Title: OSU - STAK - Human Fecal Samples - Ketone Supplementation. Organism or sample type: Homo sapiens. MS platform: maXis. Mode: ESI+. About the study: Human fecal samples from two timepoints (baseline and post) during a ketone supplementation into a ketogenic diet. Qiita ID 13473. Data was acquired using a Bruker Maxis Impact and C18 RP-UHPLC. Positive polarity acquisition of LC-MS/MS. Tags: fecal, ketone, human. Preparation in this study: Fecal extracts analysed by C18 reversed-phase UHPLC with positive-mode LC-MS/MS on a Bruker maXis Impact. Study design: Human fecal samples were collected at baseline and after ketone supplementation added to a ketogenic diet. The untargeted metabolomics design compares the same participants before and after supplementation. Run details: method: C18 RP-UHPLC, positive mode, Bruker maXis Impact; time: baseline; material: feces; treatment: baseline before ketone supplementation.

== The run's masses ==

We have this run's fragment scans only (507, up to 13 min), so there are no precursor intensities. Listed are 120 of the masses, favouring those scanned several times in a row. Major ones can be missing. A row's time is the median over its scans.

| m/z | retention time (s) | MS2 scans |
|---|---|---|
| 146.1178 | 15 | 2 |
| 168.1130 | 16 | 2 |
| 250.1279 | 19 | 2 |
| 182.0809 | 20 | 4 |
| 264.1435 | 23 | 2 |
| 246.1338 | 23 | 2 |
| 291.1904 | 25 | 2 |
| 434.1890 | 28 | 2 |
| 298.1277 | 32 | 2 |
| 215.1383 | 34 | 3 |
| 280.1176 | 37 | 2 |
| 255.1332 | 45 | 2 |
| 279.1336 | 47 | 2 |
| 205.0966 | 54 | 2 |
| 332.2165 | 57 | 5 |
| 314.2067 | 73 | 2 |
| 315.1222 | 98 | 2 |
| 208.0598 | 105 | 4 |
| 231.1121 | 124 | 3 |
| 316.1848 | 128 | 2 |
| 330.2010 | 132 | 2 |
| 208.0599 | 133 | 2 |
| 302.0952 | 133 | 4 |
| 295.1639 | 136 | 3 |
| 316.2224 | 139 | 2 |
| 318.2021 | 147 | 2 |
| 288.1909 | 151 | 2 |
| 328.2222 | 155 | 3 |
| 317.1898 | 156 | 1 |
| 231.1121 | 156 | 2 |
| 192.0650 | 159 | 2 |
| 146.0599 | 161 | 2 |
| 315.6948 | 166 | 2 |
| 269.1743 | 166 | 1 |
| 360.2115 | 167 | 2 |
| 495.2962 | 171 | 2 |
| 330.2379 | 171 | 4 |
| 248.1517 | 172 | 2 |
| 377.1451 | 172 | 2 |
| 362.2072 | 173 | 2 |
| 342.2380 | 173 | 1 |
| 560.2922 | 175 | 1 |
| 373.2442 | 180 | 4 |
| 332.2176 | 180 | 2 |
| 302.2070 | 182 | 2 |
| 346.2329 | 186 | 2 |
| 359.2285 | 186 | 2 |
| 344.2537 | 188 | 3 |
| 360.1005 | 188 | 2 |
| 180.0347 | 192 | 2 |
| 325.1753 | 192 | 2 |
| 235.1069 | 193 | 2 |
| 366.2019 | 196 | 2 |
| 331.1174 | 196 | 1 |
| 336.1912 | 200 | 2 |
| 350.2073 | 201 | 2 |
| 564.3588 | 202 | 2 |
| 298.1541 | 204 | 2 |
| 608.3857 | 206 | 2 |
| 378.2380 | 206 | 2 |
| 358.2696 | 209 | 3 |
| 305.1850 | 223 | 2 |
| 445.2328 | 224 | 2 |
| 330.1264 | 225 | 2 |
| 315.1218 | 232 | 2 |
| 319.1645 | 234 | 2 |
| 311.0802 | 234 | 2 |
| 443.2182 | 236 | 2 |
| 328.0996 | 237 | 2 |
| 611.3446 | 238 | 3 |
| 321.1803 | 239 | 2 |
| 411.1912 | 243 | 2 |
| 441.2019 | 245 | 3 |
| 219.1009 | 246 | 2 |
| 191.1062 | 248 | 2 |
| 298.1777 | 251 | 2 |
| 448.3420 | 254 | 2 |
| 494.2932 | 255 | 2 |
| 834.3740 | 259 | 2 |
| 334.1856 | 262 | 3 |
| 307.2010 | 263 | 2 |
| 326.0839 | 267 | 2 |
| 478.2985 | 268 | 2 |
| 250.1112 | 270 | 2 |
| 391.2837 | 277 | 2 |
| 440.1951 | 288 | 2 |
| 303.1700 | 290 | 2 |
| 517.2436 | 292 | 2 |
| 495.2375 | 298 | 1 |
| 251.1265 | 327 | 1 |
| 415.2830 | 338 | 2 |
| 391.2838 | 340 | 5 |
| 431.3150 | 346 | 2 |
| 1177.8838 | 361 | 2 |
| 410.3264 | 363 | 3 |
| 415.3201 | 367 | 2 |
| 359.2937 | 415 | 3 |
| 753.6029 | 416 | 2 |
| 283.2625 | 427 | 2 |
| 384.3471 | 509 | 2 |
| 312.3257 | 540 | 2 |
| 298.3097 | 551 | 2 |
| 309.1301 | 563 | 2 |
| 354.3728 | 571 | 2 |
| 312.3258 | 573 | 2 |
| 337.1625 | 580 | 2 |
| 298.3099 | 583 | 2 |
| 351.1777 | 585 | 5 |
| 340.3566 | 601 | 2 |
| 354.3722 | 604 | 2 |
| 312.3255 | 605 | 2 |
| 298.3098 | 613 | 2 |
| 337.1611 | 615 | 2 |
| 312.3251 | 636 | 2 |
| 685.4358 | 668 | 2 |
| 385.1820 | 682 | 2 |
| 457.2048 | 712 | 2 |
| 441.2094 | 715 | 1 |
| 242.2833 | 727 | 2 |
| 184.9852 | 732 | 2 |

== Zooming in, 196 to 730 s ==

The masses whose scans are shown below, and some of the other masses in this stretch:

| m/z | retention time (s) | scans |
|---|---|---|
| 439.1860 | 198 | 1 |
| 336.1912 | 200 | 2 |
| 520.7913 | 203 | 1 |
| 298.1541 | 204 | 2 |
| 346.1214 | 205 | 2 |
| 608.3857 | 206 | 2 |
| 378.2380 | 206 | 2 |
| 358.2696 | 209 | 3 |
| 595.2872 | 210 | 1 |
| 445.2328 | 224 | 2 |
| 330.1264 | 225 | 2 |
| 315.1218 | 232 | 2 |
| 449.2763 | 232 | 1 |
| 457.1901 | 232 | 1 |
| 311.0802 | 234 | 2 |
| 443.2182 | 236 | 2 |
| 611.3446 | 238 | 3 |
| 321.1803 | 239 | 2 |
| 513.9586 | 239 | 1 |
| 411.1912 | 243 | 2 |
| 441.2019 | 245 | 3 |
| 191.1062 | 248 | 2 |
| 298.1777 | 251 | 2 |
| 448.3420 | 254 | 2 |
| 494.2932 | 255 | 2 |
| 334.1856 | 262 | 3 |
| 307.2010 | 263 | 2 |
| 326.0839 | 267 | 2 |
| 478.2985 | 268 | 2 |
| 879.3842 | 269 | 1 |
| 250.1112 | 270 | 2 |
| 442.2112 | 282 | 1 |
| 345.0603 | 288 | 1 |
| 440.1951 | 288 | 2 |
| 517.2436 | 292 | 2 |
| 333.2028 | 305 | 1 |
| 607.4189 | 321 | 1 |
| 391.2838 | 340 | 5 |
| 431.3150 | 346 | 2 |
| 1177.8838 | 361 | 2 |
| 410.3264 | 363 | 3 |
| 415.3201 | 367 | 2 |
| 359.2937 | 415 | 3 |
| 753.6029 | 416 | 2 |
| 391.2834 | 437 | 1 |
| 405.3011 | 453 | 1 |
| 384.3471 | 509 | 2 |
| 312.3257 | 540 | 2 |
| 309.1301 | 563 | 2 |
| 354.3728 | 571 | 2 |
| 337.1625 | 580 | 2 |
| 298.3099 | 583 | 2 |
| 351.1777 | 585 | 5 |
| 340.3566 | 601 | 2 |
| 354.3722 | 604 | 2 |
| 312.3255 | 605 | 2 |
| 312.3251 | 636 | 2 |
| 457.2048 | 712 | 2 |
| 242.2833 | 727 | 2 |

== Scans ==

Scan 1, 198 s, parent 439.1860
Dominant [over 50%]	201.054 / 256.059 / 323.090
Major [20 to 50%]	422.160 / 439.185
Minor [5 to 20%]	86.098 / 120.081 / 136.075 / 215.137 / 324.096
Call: Ion C24H27N2O6+, likely [M+H]+ of C24H26N2O6; structure open. (p = 0.83).
Annotated peaks: 439.185: precursor; 422.160: C24H24NO6+ loss of NH3; 323.090: C19H15O5+; 256.059: C14H10NO4+; 201.054: C12H9O3+; 136.075: C8H10NO+; 120.081: C8H10N+

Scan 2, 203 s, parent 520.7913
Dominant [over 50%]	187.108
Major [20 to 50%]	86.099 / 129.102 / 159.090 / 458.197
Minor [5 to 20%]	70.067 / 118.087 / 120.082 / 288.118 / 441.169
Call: By mass alone: 129.102 C6H13N2O+, 120.082 C8H10N+.

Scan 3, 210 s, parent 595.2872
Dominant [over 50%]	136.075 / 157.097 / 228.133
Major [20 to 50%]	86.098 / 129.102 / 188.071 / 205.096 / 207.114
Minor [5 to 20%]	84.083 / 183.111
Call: By mass alone: 129.102 C6H13N2O+.

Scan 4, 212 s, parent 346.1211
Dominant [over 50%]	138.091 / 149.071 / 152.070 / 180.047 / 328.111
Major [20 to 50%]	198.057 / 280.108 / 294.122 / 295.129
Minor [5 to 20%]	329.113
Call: [M+H]+ of C17H19N3O3S; a weak lead is COc1ccc2nc(SCc3ncc(CO)c(OC)c3C)[nH]c2c1 or something close to it. (p = 0.52). Class: Benzimidazoles.
Chance of each structure for C17H19N3O3S [M+H]+: 0.38 COc1ccc2nc(SCc3ncc(CO)c(OC)c3C)[nH]c2c1; 0.05 COc1ccc2nc(SCc3ncc(C)c(OC)c3CO)[nH]c2c1 (in silico); 0.57 other
Annotated peaks: 328.111: C17H18N3O2S+ loss of H2O; 280.108: C16H14N3O2+; 198.057: C9H12NO2S+; 180.047: C9H10NOS+; 152.070: C8H10NO2+; 149.071: C8H9N2O+; 138.091: C8H12NO+

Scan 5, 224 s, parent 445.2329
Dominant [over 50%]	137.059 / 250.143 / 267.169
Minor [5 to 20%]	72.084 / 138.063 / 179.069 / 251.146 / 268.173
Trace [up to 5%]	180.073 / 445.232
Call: Tentatively JBIR-94, COc1cc(CCC(=O)NCCCCNC(=O)CCc2ccc(O)c(OC)c2)ccc1O (C24H32N2O6, [M+H]+). (p = 0.69). Class: Phenols.
Chance of each structure for C24H32N2O6 [M+H]+: 0.69 JBIR-94, COc1cc(CCC(=O)NCCCCNC(=O)CCc2ccc(O)c(OC)c2)ccc1O; 0.31 other
Annotated peaks: 445.232: precursor; 267.169: C14H23N2O3+; 250.143: C14H20NO3+; 179.069: C10H11O3+; 137.059: C8H9O2+

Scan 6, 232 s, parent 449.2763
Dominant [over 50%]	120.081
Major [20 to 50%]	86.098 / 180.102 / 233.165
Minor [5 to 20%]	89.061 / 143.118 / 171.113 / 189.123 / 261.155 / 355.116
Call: Best ion formula, uncertain: C23H37N4O5+. (p = 0.61).
Annotated peaks: 261.155: C10H21N4O4+; 233.165: C14H21N2O+; 189.123: C8H17N2O3+; 180.102: C10H14NO2+; 171.113: C8H15N2O2+; 143.118: C7H15N2O+; 120.081: C8H10N+

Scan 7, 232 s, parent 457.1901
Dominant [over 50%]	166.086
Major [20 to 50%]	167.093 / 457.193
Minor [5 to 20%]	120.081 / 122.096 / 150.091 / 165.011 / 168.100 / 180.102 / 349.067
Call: Ranked ion formulas (unconfirmed): C23H29N4O4S+, score 0.12. By mass alone: 122.096 C8H12N+, 120.081 C8H10N+.

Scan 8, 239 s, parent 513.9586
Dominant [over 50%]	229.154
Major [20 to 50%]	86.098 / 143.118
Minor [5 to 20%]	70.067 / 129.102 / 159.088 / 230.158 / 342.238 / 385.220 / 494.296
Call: By mass alone: 143.118 C7H15N2O+, 129.102 C6H13N2O+.

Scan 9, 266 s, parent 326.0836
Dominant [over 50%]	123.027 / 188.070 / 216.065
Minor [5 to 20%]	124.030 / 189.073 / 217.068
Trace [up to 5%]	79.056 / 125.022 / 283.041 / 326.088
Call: Best ion formula, uncertain: C18H16NO3S+. (p = 0.50).
Annotated peaks: 326.088: precursor; 216.065: C12H10NO3+; 188.070: C11H10NO2+; 123.027: C7H7S+

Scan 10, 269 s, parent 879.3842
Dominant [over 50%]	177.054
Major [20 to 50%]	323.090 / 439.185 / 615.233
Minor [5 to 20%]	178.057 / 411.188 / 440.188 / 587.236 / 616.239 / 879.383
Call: Ion C48H55N4O12+, likely [M+H]+ of C48H54N4O12; structure open. (p = 0.73).
Annotated peaks: 879.383: precursor; 439.185: C24H27N2O6+; 411.188: C18H27N4O7+; 323.090: C17H13N3O4+•; 177.054: C10H9O3+

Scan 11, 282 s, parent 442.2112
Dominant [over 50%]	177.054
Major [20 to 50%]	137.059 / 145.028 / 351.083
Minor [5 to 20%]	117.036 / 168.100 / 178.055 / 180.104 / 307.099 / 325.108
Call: Unassigned.

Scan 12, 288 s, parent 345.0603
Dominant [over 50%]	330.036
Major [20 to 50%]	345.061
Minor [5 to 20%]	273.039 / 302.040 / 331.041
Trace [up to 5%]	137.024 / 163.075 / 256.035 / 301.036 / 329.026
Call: Ion C17H13O8+, likely [M+H]+ of C17H12O8; structure open. (p = 0.91). Class: Flavonoids. A better scan would help confirm this.
Chance of each structure for C17H12O8 [M+H]+: 0.43 5,3',4'-Trihydroxy-3-methoxy-6,7-methylenedioxyflavone, COc1c(-c2ccc(O)c(O)c2)oc2cc3c(c(O)c2c1=O)OCO3; 0.05 Wharangin, COc1c(-c2ccc(O)c(O)c2)oc2c3c(cc(O)c2c1=O)OCO3; 0.52 other
Annotated peaks: 345.061: precursor; 330.036: C16H10O8+•; 273.039: C14H9O6+ loss of C3H4O2

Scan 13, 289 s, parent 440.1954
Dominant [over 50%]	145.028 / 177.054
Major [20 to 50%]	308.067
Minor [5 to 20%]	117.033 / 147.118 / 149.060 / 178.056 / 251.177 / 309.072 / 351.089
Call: By mass alone: 147.118 C11H15+.

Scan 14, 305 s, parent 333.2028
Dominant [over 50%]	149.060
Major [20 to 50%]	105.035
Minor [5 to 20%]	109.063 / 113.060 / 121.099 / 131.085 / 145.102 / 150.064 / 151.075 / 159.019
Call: By mass alone: 131.085 C10H11+, 113.060 C6H9O2+.

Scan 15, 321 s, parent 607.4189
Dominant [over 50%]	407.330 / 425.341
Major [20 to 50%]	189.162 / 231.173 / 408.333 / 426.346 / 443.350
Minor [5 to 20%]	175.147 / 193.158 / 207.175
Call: The ion is C35H59O8+.

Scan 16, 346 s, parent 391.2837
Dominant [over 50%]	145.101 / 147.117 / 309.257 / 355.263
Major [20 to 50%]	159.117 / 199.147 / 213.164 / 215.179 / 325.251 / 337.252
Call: C24H38O4, seen as [M+H]+. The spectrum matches 12-Ketolithocholic acid, CC(CCC(=O)O)C1CCC2C3CCC4CC(O)CCC4(C)C3CC(=O)C12C (MSI level 2).
Annotated peaks: 355.263: C24H35O2+ loss of 2 H2O; 337.252: C24H33O+ loss of 3 H2O; 309.257: C23H33+; 215.179: C16H23+; 213.164: C16H21+; 159.117: C12H15+; 147.117: C11H15+; 145.101: C11H13+

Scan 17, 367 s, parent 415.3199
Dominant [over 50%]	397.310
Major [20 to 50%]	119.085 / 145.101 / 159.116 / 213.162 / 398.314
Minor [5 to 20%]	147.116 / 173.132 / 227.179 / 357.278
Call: Putatively trihydroxycholestanoic acid (C27H46O5, [M+H-2H2O]+): CC(CCCC(C)C1CCC2C3C(O)CC4CC(O)CCC4(C)C3CC(O)C12C)C(=O)O.
Annotated peaks: 397.310: C27H41O2+ loss of H2O; 227.179: C17H23+; 173.132: C13H17+; 145.101: C11H13+; 119.085: C9H11+

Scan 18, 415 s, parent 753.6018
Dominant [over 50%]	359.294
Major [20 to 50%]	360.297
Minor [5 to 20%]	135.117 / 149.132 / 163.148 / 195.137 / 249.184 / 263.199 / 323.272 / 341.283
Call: The ion is C48H81O6+. (p = 1.00). Class: Steroids and steroid derivatives.
Annotated peaks: 359.294: C24H39O2+; 341.283: C24H37O+; 323.272: C24H35+; 249.184: C16H25O2+; 195.137: C12H19O2+; 163.148: C12H19+; 149.132: C11H17+; 135.117: C10H15+

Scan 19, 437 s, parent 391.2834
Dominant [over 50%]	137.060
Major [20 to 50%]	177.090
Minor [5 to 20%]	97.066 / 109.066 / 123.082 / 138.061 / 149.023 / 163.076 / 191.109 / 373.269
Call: The ion is C24H39O4+. (p = 0.99).
Annotated peaks: 177.090: C11H13O2+; 163.076: C10H11O2+; 149.023: C8H5O3+; 137.060: C8H9O2+

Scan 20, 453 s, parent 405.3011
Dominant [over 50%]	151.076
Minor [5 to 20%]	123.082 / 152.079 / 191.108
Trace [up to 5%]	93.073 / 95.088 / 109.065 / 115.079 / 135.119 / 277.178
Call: Best ion formula, uncertain: C25H41O4+. A better scan would help confirm this. (p = 0.64).
Chance of each structure for C25H40O4 [M+H]+: 0.37 11'-Carboxy-gamma-chromanol, Cc1c(O)cc2c(c1C)OC(C)(CCCC(C)CCCC(C)CCC(=O)O)CC2; 0.63 other
Annotated peaks: 151.076: C9H11O2+

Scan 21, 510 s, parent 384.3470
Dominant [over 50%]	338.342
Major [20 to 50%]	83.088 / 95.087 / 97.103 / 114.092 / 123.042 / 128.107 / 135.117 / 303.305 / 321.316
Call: The ion is C23H46NO3+. (p = 1.00).
Annotated peaks: 338.342: C22H44NO+ loss of CH2O2; 321.316: C22H41O+ loss of CH5NO2; 303.305: C22H39+; 135.117: C10H15+; 128.107: C7H14NO+; 114.092: C6H12NO+

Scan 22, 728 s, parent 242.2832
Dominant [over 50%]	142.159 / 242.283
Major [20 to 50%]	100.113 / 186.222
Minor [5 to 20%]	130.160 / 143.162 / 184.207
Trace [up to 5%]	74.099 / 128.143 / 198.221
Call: C16H36N, seen as [M]+; assigned to Tetrabutylammonium, CCCC[N+](CCCC)(CCCC)CCCC. (p = 0.97). Class: Organonitrogen compounds.
Chance of each structure for C16H36N [M]+: 0.97 Tetrabutylammonium, CCCC[N+](CCCC)(CCCC)CCCC; 0.03 other
Annotated peaks: 242.283: precursor; 186.222: C12H28N+ loss of C4H8; 184.207: C12H26N+ loss of C4H10; 142.159: C9H20N+; 130.160: C8H20N+

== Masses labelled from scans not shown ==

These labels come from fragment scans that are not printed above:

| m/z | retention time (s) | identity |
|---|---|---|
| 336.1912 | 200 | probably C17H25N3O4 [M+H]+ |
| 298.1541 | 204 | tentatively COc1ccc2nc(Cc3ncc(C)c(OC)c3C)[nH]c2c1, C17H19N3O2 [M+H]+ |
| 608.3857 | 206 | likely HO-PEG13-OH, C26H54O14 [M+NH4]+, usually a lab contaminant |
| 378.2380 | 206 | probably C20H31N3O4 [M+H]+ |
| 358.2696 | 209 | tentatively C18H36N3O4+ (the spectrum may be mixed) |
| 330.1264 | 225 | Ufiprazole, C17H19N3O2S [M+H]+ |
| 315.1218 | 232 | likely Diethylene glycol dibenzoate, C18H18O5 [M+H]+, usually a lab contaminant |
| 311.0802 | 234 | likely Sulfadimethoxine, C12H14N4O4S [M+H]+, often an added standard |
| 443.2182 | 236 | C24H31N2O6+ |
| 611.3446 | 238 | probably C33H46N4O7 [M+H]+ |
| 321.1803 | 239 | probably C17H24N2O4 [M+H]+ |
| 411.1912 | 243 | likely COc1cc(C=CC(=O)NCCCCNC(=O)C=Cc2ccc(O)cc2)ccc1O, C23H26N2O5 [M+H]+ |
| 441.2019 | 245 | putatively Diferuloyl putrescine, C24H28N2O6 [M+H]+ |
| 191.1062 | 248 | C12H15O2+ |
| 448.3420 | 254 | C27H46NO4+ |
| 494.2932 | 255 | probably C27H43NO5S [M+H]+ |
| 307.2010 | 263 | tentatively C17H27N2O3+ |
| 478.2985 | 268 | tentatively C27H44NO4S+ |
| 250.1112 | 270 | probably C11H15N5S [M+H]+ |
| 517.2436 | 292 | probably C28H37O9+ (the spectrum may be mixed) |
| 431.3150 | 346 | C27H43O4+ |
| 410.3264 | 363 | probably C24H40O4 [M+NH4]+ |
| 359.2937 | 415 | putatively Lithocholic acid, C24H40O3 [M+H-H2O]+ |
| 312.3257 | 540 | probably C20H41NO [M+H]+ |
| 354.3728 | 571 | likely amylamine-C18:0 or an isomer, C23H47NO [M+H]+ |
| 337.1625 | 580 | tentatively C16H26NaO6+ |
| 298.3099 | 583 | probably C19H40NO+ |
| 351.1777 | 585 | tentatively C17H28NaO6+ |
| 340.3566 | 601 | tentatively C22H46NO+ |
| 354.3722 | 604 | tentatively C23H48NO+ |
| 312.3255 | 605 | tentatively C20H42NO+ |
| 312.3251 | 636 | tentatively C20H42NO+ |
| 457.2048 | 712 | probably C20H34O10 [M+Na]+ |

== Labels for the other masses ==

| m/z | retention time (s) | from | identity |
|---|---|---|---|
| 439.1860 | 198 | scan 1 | probably C24H26N2O6 [M+H]+ |
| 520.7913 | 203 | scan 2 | no label |
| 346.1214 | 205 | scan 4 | tentatively COc1ccc2nc(SCc3ncc(CO)c(OC)c3C)[nH]c2c1 or an isomer, C17H19N3O3S [M+H]+ |
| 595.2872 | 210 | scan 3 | no label |
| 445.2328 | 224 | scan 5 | tentatively JBIR-94, C24H32N2O6 [M+H]+ |
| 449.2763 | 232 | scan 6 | tentatively C23H37N4O5+ |
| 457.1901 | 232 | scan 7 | no label |
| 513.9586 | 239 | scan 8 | no label |
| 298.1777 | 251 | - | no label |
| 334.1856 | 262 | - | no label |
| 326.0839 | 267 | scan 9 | tentatively C18H16NO3S+ |
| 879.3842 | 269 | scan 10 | probably C48H54N4O12 [M+H]+ |
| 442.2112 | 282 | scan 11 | no label |
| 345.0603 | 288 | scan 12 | probably C17H12O8 [M+H]+ |
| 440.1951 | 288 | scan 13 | no label |
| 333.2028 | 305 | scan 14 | no label |
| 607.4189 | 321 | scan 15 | probably C35H59O8+ |
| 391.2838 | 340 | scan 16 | putatively 12-Ketolithocholic acid, C24H38O4 [M+H]+ |
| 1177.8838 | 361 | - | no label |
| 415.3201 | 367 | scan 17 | putatively trihydroxycholestanoic acid, C27H46O5 [M+H-2H2O]+ |
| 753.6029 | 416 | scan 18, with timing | probably [2M+H]+ of the molecule that gives 359.2937 (putatively Lithocholic acid) |
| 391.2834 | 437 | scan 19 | C24H39O4+ |
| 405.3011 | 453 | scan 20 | tentatively C25H41O4+ |
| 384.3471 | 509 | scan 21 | C23H46NO3+ |
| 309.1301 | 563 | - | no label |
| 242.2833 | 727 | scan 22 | Tetrabutylammonium, C16H36N [M]+, usually a lab contaminant |

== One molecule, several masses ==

- At 415 s, 2 masses probably come from one molecule, putatively Lithocholic acid (C24H40O3): 359.2937 [M+H-H2O]+ and 753.6029 [2M+H]+.